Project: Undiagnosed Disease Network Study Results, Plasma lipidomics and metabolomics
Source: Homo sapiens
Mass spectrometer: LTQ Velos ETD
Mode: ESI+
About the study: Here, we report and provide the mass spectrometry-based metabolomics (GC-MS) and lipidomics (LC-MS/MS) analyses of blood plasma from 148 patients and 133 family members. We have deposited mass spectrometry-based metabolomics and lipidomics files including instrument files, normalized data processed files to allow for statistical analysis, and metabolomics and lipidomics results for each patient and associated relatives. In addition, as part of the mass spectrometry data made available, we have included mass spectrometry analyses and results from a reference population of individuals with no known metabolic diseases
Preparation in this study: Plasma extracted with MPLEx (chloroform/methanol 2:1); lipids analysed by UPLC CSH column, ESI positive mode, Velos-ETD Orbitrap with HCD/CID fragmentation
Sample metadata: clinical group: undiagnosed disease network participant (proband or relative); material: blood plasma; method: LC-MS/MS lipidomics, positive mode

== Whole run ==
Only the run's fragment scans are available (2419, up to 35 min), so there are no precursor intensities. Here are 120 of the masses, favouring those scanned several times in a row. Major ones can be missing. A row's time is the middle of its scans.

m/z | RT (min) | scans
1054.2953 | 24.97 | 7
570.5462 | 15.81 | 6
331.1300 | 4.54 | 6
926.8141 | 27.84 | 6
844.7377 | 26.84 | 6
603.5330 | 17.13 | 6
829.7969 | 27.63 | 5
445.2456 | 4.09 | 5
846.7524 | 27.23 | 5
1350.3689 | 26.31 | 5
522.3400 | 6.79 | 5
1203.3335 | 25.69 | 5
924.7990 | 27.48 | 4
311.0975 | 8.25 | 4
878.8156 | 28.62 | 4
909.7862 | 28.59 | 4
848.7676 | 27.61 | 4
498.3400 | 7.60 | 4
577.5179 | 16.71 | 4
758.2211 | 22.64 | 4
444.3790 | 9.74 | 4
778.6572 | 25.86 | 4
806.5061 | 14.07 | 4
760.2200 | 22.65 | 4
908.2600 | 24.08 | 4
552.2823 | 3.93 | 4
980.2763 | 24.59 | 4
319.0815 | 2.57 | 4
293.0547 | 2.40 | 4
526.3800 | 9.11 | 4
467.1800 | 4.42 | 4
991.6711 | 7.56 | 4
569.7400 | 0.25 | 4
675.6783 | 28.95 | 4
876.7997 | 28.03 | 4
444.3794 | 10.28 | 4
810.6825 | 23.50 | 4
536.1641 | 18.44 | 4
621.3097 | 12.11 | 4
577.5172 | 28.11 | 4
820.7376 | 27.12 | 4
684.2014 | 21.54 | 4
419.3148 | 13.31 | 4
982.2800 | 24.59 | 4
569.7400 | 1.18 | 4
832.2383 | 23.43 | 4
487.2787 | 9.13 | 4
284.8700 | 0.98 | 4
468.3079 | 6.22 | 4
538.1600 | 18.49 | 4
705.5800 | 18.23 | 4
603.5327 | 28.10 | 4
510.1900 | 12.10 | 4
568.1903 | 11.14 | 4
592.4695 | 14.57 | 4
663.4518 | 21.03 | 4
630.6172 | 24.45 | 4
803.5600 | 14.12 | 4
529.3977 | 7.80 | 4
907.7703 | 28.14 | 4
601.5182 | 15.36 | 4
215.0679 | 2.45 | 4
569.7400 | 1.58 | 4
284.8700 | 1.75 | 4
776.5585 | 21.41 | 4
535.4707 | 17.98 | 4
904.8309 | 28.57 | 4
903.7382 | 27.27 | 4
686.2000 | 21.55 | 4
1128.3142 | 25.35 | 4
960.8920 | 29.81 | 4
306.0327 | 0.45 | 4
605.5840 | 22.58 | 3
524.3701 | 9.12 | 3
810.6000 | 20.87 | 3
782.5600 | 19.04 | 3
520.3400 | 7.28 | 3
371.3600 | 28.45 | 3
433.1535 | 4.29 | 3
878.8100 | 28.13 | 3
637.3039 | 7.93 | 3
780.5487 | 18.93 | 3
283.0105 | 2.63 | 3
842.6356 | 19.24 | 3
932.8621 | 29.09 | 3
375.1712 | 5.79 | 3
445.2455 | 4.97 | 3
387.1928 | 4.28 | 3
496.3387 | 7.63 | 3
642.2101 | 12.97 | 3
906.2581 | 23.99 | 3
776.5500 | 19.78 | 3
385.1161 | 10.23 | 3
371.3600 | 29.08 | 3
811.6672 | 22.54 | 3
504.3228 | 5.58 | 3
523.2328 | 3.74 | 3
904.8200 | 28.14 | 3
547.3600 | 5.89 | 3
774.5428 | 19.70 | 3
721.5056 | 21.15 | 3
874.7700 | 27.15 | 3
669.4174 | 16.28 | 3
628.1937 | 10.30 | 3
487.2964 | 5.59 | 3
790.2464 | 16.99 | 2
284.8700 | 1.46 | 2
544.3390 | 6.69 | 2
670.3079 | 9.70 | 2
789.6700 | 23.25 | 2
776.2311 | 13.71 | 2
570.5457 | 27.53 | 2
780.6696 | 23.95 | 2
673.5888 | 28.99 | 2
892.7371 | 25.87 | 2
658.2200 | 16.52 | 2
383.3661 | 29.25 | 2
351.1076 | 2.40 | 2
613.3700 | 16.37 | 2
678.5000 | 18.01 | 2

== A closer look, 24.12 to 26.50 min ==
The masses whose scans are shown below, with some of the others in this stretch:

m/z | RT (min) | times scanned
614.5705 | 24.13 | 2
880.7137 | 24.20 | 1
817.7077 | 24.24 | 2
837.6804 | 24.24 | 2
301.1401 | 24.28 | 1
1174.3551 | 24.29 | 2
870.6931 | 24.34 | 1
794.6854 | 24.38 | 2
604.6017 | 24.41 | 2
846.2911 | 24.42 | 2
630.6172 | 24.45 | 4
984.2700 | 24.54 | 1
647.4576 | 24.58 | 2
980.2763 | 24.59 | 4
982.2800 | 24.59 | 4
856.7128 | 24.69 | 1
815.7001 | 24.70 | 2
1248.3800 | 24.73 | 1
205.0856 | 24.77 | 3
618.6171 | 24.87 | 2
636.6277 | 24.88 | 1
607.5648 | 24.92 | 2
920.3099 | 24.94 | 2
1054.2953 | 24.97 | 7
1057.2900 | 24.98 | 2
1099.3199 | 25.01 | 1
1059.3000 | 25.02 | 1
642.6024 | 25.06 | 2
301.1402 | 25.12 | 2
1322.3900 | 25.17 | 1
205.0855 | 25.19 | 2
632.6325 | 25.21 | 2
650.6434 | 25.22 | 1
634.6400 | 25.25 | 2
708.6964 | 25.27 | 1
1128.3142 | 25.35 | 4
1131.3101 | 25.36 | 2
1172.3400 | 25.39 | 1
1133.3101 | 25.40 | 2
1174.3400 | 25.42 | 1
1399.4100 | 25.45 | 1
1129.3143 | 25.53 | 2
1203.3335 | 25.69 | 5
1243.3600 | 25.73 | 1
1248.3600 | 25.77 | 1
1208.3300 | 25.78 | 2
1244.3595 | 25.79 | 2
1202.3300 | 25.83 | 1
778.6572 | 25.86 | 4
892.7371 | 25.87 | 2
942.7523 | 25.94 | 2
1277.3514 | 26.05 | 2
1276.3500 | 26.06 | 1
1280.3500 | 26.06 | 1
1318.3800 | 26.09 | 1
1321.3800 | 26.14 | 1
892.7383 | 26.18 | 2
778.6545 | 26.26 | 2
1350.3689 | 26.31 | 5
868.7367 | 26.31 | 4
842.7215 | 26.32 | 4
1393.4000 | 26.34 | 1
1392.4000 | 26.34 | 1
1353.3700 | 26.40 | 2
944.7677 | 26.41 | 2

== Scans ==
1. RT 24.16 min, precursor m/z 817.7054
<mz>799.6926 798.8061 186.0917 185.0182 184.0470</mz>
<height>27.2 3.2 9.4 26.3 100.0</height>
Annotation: Tentative composition C47H96N2O6P+. The selected precursor is its M+2 isotope peak.

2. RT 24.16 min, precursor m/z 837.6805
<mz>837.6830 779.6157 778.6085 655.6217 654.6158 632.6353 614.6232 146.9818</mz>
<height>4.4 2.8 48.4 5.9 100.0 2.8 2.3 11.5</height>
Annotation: Probably SM 42:1;O2, C47H95N2O6P, as [M+Na]+.
Annotated peaks: m/z 146.9818 C2H5NaO4P+ | m/z 654.6158 C42H81NNaO2+ | m/z 778.6085 C44H86NNaO6P+ (loss of C3H9N) | m/z 837.6830 precursor

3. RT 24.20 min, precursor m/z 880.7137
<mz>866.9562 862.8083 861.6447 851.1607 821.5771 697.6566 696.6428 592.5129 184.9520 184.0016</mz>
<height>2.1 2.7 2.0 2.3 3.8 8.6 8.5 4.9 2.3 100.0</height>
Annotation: Tentative composition C52H99NO7P+. A better scan would help confirm this.

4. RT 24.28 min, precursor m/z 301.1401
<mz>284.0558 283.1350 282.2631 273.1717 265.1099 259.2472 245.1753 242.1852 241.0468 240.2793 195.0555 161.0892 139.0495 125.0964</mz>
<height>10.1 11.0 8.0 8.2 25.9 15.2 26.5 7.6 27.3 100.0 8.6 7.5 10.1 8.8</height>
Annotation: Composition C16H22NaO4+; not identified further. Another ion of the same compound would help confirm this.

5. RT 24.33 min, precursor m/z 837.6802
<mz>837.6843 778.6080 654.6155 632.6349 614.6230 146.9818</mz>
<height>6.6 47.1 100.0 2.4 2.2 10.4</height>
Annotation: Probably SM 42:1;O2, C47H95N2O6P, as [M+Na]+.
Annotated peaks: m/z 146.9818 C2H5NaO4P+ | m/z 654.6155 C42H81NNaO2+ | m/z 778.6080 C44H86NNaO6P+ (loss of C3H9N) | m/z 837.6843 precursor

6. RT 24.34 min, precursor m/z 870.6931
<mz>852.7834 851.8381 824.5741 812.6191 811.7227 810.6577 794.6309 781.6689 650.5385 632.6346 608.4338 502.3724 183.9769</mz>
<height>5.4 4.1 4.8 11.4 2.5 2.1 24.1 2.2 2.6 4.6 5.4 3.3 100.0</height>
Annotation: A weak lead: PC 42:2, C50H97NO8P, [M]+. A better scan would help confirm this.
Annotated peaks: m/z 632.6346 C42H82NO2+

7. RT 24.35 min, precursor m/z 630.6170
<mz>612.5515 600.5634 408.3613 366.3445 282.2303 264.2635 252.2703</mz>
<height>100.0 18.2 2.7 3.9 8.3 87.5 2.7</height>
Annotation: Tentative composition C42H80NO2+. Much of the strong signal is not assigned to this ion.

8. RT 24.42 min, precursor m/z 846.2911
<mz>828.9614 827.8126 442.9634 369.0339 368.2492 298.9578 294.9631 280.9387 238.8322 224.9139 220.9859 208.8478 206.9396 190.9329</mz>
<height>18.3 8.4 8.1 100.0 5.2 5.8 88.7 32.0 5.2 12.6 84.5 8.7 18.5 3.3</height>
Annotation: Likely siloxane background ion. A better scan would help confirm this.

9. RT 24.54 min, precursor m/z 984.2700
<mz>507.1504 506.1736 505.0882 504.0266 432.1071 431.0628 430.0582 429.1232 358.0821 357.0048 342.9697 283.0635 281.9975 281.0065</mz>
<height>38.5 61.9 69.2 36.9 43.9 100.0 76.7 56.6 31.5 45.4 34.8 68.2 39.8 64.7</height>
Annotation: Likely siloxane background ion. A better scan would help confirm this.

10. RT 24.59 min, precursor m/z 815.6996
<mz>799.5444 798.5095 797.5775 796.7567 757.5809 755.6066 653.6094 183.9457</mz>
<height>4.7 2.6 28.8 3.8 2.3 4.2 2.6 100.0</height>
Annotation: Tentative composition C47H96N2O6P+. A better scan would help confirm this. Much of the strong signal is not assigned to this ion.

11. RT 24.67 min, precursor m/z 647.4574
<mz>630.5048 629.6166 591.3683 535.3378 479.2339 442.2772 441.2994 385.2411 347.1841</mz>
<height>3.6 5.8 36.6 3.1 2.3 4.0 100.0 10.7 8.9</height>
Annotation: Tentative composition C42H64O3P+. Much of the strong signal is not assigned to this ion.

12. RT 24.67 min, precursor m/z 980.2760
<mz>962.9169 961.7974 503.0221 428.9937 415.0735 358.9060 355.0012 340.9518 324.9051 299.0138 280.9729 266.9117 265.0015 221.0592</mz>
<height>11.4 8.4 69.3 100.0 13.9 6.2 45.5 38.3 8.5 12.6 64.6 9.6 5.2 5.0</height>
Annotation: Likely siloxane background ion. A better scan would help confirm this.

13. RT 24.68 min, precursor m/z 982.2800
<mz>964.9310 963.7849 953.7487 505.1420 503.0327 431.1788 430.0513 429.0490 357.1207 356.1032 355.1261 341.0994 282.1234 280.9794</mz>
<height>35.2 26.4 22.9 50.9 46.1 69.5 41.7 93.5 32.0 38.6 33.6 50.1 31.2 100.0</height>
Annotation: Tentative composition C43H52NO25+.
Annotated peaks: m/z 355.1261 C16H21NO8+• | m/z 356.1032 C23H16O4+• | m/z 357.1207 C19H19NO6+• | m/z 431.1788 C34H23+

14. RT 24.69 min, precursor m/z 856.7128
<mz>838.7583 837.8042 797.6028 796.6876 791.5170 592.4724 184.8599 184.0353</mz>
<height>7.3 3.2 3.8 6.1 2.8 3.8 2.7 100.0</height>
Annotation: Tentative composition C50H99NO7P+. A better scan would help confirm this.

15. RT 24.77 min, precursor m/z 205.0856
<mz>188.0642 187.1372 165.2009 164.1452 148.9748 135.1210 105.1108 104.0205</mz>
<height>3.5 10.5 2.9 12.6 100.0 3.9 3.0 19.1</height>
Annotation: Composition C12H13O3+; not identified further. A better scan would help confirm this. Much of the strong signal is not assigned to this ion.

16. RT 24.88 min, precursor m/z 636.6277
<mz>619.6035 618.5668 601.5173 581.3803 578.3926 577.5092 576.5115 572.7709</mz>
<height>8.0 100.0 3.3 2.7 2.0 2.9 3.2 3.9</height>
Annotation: Tentative composition C41H82NO3+. Much of the strong signal is not assigned to this ion.

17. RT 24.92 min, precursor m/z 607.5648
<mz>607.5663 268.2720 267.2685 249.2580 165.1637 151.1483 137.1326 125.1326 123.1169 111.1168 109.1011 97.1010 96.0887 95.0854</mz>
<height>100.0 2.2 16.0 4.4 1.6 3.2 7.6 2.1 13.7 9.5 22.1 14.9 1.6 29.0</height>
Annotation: Composition C39H75O4+; not identified further. Likely class: Glycerolipids.
Annotated peaks: m/z 95.0854 C7H11+ | m/z 97.1010 C7H13+ | m/z 109.1011 C8H13+ | m/z 111.1168 C8H15+ | m/z 123.1169 C9H15+ | m/z 125.1326 C9H17+ | m/z 137.1326 C10H17+ | m/z 151.1483 C11H19+ | m/z 165.1637 C12H21+ | m/z 249.2580 C18H33+ | m/z 267.2685 C18H35O+ | m/z 607.5663 precursor

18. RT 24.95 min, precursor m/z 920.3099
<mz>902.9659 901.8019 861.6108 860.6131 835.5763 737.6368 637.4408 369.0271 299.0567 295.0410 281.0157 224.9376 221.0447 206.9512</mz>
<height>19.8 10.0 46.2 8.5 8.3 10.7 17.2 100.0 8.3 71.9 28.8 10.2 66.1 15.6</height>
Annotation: Likely siloxane background ion. A better scan would help confirm this.

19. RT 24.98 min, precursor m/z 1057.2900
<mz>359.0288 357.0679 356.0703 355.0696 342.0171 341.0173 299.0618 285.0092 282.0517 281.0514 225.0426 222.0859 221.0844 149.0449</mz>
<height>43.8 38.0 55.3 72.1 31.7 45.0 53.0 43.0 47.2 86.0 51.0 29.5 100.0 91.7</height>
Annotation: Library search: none. No formula scored well. By mass alone: 149.0449 C5H9O5+.

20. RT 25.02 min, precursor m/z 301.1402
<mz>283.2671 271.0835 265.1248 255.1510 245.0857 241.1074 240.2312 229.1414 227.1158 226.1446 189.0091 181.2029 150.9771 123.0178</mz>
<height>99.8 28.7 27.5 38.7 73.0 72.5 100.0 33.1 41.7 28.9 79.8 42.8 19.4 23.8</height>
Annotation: Composition C16H22NaO4+; not identified further. Another ion of the same compound would help confirm this.

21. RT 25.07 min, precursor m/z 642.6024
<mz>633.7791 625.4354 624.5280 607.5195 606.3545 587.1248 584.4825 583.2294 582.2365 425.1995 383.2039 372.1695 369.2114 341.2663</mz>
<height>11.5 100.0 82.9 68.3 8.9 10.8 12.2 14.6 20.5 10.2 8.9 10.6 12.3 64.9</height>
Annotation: Tentative composition C39H80NO5+. A better scan would help confirm this.

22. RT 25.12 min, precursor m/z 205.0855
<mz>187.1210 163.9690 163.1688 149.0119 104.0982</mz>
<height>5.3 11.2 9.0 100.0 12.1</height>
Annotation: Tentative composition C12H13O3+. Much of the strong signal is not assigned to this ion.

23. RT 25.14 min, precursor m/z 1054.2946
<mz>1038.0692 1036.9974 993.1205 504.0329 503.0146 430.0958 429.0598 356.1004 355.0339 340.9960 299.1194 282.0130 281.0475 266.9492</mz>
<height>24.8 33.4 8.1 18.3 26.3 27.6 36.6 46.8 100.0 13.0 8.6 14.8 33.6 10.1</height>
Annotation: Likely siloxane background ion. A better scan would help confirm this.

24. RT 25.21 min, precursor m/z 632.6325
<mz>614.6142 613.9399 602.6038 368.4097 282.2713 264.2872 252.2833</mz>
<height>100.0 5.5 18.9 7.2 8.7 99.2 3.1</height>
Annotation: Tentative composition C42H82NO2+. A better scan would help confirm this.

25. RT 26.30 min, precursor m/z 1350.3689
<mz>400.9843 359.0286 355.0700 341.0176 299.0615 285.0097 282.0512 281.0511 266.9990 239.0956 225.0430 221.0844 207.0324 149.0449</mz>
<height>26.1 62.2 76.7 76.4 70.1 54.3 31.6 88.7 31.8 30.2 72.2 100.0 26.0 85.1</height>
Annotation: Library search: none. No formula scored well. By mass alone: 149.0449 C5H9O5+.

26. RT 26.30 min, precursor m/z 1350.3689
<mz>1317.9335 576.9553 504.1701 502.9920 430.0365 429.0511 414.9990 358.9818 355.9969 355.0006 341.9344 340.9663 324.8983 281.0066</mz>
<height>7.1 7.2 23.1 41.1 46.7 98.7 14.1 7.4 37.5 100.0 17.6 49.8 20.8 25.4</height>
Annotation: Likely siloxane background ion. A better scan would help confirm this.

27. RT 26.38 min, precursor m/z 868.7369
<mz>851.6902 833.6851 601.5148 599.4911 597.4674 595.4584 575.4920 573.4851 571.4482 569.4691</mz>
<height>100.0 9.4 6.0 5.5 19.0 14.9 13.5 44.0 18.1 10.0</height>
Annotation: Tentative composition C55H98NO6+. Much of the strong signal is not assigned to this ion.

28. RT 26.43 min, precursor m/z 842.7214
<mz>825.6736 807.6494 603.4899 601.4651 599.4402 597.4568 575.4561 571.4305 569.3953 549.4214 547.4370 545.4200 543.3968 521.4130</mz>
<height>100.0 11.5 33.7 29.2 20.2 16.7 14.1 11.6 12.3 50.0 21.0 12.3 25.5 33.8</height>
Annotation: Tentative composition C53H96NO6+. Much of the strong signal is not assigned to this ion.

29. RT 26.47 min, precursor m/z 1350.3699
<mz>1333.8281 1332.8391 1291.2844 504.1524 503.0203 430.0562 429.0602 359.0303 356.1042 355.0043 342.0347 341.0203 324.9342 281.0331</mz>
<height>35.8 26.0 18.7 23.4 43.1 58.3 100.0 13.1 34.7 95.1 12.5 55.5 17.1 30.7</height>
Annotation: Likely siloxane background ion. A better scan would help confirm this.

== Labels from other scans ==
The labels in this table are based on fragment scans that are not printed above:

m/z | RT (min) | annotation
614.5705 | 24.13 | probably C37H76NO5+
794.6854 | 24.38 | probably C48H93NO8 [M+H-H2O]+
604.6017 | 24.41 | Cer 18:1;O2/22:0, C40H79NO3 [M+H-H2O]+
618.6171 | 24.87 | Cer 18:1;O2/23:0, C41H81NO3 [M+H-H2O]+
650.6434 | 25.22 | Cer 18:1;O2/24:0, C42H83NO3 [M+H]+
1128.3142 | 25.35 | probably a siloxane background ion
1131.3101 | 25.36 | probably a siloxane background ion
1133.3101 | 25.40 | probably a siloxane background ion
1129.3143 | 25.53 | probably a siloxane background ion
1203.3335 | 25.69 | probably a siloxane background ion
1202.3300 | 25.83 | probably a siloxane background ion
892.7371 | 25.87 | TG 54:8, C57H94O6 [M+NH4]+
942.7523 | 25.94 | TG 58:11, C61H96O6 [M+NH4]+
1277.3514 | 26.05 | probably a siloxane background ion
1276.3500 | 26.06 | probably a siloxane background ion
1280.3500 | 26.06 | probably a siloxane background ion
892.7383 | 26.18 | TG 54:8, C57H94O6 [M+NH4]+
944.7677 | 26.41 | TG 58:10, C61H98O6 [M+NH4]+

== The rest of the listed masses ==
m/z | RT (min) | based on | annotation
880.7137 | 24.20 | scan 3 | tentatively C52H99NO7P+
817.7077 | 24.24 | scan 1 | perhaps an isotope peak of C47H96N2O6P+
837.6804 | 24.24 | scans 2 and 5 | likely SM 42:1;O2, C47H95N2O6P [M+Na]+
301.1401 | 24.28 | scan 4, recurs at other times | probably C16H22NaO4+ (perhaps background, or a peak's tail)
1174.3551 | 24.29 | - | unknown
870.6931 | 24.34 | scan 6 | tentatively PC 42:2, C50H97NO8P [M]+
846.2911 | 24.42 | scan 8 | probably a siloxane background ion
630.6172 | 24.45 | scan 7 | tentatively C42H80NO2+ (the spectrum may be mixed)
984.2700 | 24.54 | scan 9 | probably a siloxane background ion
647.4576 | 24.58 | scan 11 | tentatively C42H64O3P+ (the spectrum may be mixed)
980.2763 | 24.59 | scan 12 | probably a siloxane background ion
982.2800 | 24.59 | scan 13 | tentatively C43H52NO25+
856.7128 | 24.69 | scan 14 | tentatively C50H99NO7P+
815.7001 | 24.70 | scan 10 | tentatively C47H96N2O6P+ (the spectrum may be mixed)
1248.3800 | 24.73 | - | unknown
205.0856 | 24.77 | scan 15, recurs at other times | probably C12H13O3+ (the spectrum may be mixed) (perhaps background, or a peak's tail)
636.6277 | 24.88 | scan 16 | tentatively C41H82NO3+ (the spectrum may be mixed)
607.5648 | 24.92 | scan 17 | C39H75O4+
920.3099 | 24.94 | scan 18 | probably a siloxane background ion
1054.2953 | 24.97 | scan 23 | probably a siloxane background ion
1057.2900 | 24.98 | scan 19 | unknown
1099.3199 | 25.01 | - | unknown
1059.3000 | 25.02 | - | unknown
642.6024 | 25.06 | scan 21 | tentatively C39H80NO5+
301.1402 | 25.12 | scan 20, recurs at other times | probably C16H22NaO4+ (perhaps background, or a peak's tail)
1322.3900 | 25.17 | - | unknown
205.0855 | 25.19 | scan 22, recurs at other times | tentatively C12H13O3+ (the spectrum may be mixed) (perhaps background, or a peak's tail)
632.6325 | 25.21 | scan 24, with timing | probably [M+H-H2O]+ of the molecule that gives 650.6434 (Cer 18:1;O2/24:0)
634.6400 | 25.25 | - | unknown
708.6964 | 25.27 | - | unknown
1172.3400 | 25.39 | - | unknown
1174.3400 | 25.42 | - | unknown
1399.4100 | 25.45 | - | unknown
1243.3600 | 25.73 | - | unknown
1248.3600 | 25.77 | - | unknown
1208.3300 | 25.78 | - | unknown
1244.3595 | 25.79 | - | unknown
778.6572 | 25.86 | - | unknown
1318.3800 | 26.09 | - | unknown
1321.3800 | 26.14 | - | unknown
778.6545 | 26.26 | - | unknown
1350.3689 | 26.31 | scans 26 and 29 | probably a siloxane background ion
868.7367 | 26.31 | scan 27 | tentatively C55H98NO6+ (the spectrum may be mixed)
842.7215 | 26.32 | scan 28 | tentatively C53H96NO6+ (the spectrum may be mixed)
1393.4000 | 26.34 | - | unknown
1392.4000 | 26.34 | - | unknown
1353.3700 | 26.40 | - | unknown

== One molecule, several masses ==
- At 25.22 min, 2 masses probably come from one molecule, Cer 18:1;O2/24:0 (C42H83NO3): 650.6434 [M+H]+ and 632.6325 [M+H-H2O]+.